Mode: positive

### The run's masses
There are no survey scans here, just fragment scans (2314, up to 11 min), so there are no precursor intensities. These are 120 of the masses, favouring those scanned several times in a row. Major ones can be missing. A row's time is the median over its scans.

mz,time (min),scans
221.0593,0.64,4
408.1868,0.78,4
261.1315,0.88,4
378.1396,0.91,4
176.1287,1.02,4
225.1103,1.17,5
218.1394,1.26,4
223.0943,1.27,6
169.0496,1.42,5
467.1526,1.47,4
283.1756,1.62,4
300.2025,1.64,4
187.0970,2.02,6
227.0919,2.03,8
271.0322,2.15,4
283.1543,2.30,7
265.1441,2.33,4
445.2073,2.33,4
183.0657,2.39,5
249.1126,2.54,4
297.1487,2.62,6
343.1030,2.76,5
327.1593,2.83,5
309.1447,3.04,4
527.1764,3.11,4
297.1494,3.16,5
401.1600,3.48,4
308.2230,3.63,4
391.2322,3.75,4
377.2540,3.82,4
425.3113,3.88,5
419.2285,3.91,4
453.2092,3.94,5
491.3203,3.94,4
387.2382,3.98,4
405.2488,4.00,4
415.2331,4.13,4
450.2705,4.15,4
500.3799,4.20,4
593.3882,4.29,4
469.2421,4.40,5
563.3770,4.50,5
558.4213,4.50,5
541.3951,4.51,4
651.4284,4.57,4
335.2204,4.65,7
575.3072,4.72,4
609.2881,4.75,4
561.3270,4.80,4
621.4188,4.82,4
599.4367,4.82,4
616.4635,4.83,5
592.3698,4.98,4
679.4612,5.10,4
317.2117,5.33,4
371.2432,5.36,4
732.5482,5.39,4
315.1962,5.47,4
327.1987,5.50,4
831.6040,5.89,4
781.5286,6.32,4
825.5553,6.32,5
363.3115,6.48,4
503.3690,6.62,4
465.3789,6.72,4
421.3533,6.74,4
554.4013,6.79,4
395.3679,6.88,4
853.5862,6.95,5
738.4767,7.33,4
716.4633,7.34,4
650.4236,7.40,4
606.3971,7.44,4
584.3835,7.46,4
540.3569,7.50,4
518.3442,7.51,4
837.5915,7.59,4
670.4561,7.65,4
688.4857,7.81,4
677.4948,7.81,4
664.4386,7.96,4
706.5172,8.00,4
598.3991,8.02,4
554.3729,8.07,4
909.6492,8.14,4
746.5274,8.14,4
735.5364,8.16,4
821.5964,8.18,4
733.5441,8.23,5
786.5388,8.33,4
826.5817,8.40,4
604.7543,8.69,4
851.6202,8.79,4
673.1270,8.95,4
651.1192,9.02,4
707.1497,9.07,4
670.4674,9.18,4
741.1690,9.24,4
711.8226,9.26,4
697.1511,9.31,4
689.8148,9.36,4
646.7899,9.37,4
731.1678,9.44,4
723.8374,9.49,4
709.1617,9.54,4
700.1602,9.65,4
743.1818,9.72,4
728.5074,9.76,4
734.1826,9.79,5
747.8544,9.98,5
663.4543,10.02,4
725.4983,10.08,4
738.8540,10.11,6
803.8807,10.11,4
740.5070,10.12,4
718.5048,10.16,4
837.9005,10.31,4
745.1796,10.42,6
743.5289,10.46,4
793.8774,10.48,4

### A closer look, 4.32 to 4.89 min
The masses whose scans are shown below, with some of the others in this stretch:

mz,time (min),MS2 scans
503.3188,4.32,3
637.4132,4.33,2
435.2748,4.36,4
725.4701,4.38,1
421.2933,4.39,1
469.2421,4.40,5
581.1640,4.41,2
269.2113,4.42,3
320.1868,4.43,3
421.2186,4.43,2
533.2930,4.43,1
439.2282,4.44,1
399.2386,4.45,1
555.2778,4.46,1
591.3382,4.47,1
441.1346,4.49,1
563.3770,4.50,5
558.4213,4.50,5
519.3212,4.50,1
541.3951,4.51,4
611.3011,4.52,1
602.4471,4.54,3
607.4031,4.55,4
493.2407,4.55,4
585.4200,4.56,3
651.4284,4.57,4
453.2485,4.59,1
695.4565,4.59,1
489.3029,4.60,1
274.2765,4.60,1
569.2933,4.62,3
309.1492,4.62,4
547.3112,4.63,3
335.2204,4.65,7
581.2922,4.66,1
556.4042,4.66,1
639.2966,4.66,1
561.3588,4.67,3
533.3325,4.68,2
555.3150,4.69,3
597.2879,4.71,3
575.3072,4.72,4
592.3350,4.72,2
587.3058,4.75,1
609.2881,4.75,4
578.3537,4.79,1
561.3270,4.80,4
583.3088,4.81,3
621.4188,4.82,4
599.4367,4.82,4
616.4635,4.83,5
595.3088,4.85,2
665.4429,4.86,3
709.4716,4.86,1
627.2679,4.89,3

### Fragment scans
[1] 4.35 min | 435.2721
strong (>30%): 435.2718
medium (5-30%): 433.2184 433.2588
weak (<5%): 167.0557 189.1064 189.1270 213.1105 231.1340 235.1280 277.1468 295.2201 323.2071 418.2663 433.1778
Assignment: Ion formula probably C23H40NaO6+. This scan alone may not settle the call.

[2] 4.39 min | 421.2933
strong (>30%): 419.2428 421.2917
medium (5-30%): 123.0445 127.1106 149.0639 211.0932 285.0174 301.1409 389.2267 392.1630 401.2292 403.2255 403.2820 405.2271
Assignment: Mass differences fit H2O to 403.2820. Low-mass fragments fit 123.0445 C7H7O2+.

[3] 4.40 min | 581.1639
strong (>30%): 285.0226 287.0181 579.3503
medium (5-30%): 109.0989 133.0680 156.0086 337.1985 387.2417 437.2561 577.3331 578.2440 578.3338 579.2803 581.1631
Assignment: Ion formula probably C30H29O12+. This spectrum alone may not be enough to confirm it. Some main peaks are unassigned, so the spectrum may be mixed.

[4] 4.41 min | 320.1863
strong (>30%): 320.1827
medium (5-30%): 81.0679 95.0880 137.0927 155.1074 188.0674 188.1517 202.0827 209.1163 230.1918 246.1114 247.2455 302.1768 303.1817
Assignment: Mass differences fit H2O to 302.1768. Low-mass fragments fit 155.1074 C9H15O2+.

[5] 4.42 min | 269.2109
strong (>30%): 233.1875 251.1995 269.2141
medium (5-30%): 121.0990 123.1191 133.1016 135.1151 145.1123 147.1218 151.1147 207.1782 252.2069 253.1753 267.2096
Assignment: The ion is C16H29O3+.

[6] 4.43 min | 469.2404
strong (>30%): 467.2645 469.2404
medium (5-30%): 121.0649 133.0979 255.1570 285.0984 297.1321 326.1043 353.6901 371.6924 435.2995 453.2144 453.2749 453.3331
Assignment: The ion is C22H38NaO9+. This ion alone may not settle the call.

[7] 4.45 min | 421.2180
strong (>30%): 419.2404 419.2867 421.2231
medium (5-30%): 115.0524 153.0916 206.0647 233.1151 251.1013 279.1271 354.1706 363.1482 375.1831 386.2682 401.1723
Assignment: Low-mass fragments fit 153.0916 C9H13O2+.

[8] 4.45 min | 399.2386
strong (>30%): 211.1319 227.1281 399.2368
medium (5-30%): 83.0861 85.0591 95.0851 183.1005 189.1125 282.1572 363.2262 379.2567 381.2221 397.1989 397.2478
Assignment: Ion formula probably C21H35O7+. This scan alone may not settle the call.

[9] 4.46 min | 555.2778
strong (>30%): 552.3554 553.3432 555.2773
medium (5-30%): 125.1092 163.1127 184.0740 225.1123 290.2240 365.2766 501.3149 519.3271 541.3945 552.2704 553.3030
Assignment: Low-mass fragments fit 163.1127 C11H15O+.

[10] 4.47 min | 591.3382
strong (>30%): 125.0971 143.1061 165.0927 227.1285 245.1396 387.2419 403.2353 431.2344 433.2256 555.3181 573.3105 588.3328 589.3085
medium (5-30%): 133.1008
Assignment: Mass differences fit 2 H2O to 555.3181. Low-mass fragments fit 133.1008 C10H13+.

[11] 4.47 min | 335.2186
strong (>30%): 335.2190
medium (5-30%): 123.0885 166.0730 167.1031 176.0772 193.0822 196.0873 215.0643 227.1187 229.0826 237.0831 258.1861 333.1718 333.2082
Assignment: Ion formula probably C18H32NaO4+. This scan alone may not settle the call.

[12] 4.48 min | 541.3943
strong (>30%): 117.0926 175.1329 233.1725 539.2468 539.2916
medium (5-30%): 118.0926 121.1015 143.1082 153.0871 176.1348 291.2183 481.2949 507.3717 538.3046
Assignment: Ion formula probably C27H57O10+. Some main peaks are unassigned, so the spectrum may be mixed.

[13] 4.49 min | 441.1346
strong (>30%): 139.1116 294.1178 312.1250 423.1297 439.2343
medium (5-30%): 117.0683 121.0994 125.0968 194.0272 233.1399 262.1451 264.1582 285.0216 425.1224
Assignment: Low-mass fragments fit 125.0968 C8H13O+.

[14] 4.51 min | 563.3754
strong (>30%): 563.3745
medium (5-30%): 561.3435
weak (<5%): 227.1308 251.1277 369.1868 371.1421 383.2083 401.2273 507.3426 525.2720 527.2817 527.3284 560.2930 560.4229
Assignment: The ion is C27H56NaO10+. This ion alone may not settle the call.

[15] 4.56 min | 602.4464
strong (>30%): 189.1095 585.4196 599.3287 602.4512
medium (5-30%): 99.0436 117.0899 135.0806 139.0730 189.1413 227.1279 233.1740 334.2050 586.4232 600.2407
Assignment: Mass differences fit NH3 to 585.4196. Low-mass fragments fit 135.0806 C9H11O+.

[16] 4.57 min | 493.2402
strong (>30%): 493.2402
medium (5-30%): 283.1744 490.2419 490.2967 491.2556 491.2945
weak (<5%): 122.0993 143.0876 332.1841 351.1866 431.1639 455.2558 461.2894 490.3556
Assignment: Ion formula probably C24H38NaO9+. This ion alone may not settle the call.

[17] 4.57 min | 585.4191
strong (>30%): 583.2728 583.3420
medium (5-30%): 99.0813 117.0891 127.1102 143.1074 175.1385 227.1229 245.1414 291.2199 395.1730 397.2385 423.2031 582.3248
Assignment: Ion formula probably C29H61O11+. This scan alone may not settle the call. Some main peaks are unassigned, so the spectrum may be mixed.

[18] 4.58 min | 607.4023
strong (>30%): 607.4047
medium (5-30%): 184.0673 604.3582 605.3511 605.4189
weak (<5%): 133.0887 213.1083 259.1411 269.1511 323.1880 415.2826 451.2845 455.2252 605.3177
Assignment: Ion formula probably C29H60NaO11+. This ion alone may not settle the call.

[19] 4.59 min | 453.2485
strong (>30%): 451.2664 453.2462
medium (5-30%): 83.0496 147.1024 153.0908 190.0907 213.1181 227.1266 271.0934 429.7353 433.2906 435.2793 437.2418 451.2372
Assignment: Ion formula probably C24H37O8+. This ion alone may not settle the call.

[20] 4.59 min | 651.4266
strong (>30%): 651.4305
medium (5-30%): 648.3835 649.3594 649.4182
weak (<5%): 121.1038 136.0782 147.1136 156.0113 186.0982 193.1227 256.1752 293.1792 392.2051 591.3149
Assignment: No annotation.

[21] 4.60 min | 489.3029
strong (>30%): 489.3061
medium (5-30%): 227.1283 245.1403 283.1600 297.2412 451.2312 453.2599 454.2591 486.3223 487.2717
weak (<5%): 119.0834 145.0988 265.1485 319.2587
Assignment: Ion formula probably C23H46NaO9+. This ion alone may not settle the call.

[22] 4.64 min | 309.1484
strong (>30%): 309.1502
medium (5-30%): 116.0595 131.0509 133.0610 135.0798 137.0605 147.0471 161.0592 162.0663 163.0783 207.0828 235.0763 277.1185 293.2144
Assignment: Ion formula probably C20H21O3+.

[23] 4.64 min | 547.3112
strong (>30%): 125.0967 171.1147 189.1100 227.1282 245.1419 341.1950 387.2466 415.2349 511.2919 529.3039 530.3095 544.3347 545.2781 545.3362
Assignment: Mass differences fit 2 H2O to 511.2919. Low-mass fragments fit 125.0967 C8H13O+.

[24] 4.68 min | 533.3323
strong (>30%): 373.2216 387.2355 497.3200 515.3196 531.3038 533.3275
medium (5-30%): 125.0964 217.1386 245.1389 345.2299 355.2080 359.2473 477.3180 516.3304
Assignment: Low-mass fragments fit 125.0964 C8H13O+.

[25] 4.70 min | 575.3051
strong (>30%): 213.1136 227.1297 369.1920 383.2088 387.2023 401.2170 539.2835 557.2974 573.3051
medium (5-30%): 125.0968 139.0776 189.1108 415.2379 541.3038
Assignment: Ion formula probably C28H47O12+. This scan alone may not settle the call.

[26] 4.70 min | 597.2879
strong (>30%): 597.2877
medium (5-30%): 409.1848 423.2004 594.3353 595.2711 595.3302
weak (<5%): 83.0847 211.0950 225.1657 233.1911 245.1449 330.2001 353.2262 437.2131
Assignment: Ion formula probably C28H46NaO12+.

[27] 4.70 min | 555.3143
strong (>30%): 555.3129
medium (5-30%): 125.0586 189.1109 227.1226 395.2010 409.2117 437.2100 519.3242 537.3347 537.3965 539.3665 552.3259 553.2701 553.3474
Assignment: Ion formula probably C27H48NaO10+. This ion alone may not settle the call.

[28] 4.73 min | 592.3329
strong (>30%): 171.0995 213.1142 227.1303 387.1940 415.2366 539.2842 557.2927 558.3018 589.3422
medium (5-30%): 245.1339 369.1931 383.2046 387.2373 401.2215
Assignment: Ion formula probably C28H50NO12+. This scan alone may not settle the call.

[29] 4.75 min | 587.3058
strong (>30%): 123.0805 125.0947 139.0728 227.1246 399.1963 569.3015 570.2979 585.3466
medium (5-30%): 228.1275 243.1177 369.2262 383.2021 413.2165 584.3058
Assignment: Low-mass fragments fit 123.0805 C8H11O+.

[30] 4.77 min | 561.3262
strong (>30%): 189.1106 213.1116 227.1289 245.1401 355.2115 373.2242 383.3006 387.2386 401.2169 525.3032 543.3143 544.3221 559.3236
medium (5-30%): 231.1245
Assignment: The ion is C28H49O11+. This scan alone may not settle the call.

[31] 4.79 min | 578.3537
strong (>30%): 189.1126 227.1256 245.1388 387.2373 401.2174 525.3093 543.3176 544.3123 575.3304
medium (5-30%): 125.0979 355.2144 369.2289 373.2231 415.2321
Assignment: The ion is C28H52NO11+. This scan alone may not settle the call. Confidence 0.92.
Assigned peaks:
  189.1126: C9H17O4+
  245.1388: C12H21O5+
  369.2289: C20H33O6+
  373.2231: C19H33O7+
  387.2373: C20H35O7+
  401.2174: C20H33O8+
  415.2321: C21H35O8+
  543.3176: C28H47O10+ loss of H2O + NH3
  544.3123: C27H46NO10+

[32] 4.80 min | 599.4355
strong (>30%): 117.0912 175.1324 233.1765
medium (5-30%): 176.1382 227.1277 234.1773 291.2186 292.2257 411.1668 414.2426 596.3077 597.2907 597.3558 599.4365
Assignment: [M+H]+ of C30H62O11; a weak lead is PPG (10), CC(O)COC(C)COC(C)COC(C)COC(C)COC(C)COC(C)COC(C)COC(C)COC(C)CO or something close to it. This scan alone may not settle the call. Confidence 0.69.
Assigned peaks:
  117.0912: C6H13O2+
  175.1324: C9H19O3+
  227.1277: C12H19O4+
  599.4365: precursor
Candidates for C30H62O11 [M+H]+, with the chance of each:
  PPG (10), CC(O)COC(C)COC(C)COC(C)COC(C)COC(C)COC(C)COC(C)COC(C)COC(C)CO, p=42%
  CC(O)COC(C)COC(C)COC(C)COC(C)COCC(C)OCC(C)OCC(C)OCC(C)OCC(C)O, p=15%
  not listed, p=43%

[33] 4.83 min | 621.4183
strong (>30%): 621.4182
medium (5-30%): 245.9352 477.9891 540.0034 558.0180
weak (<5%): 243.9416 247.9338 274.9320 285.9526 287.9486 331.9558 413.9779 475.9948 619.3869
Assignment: Appears at about the same time as scan 32, and the two masses fit one molecule, C30H62O11, as [M+H]+ there and [M+Na]+ here. So this ion is probably C30H62NaO11+.

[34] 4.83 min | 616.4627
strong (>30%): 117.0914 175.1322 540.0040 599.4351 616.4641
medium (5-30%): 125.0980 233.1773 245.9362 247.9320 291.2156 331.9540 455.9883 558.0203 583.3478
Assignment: Comes out with scan 32, and together they fit one molecule, C30H62O11, as [M+H]+ there and [M+NH4]+ here. So this ion is probably C30H66NO11+.

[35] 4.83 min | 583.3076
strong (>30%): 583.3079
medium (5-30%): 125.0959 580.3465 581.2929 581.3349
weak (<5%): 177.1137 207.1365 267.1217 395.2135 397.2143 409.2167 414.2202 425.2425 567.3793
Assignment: Ion formula probably C28H48NaO11+. This ion alone may not settle the call.

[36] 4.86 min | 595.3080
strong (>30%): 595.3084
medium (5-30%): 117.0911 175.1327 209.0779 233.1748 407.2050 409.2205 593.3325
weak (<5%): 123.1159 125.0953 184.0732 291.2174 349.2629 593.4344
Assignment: Ion formula probably C29H48NaO11+.
Assigned peaks:
  117.0911: C6H13O2+
  125.0953: C8H13O+
  175.1327: C9H19O3+
  209.0779: C9H14NaO4+
  233.1748: C12H25O4+
  291.2174: C15H31O5+
  409.2205: C20H34NaO7+
  595.3084: precursor

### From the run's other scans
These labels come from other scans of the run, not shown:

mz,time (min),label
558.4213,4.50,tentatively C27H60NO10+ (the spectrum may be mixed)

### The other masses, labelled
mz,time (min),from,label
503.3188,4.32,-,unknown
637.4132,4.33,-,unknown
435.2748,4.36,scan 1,tentatively C23H40NaO6+
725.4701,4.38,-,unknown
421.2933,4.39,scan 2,unknown
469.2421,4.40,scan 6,probably C22H38NaO9+
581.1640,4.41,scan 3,tentatively C30H29O12+ (the spectrum may be mixed)
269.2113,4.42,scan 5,probably C16H29O3+
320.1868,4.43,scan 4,unknown
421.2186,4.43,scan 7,unknown
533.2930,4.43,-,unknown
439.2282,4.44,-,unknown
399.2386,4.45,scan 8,tentatively C21H35O7+
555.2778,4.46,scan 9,unknown
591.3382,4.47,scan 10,unknown
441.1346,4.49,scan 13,unknown
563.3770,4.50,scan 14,probably C27H56NaO10+
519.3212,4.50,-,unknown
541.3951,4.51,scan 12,tentatively C27H57O10+ (the spectrum may be mixed)
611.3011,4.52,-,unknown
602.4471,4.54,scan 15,unknown
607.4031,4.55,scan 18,tentatively C29H60NaO11+
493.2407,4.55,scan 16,tentatively C24H38NaO9+
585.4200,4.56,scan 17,tentatively C29H61O11+ (the spectrum may be mixed)
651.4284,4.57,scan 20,unknown
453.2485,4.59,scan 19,tentatively C24H37O8+
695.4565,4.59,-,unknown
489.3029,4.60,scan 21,tentatively C23H46NaO9+
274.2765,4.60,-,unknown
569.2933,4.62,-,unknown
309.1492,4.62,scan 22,tentatively C20H21O3+
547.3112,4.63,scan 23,unknown
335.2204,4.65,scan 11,tentatively C18H32NaO4+
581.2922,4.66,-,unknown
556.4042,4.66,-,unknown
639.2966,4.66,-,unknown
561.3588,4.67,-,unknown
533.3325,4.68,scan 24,unknown
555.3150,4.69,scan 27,tentatively C27H48NaO10+
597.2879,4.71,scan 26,tentatively C28H46NaO12+
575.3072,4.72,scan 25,tentatively C28H47O12+
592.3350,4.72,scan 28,tentatively C28H50NO12+
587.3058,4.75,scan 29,unknown
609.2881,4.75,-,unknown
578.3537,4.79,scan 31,probably C28H52NO11+
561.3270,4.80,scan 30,probably C28H49O11+
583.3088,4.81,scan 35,tentatively C28H48NaO11+
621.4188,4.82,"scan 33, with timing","probably [M+Na]+ of the molecule that gives 599.4367 (tentatively PPG (10) or an isomer), usually a lab contaminant"
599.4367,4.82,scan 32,"tentatively PPG (10) or an isomer, C30H62O11 [M+H]+, usually a lab contaminant"
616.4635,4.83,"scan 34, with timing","probably [M+NH4]+ of the molecule that gives 599.4367 (tentatively PPG (10) or an isomer), usually a lab contaminant"
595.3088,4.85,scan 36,tentatively C29H48NaO11+
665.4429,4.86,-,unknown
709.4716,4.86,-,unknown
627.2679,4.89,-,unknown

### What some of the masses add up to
- At 4.82 min, 3 masses probably come from one molecule, tentatively PPG (10) or an isomer (C30H62O11), usually a lab contaminant: 599.4367 [M+H]+, 621.4188 [M+Na]+ and 616.4635 [M+NH4]+.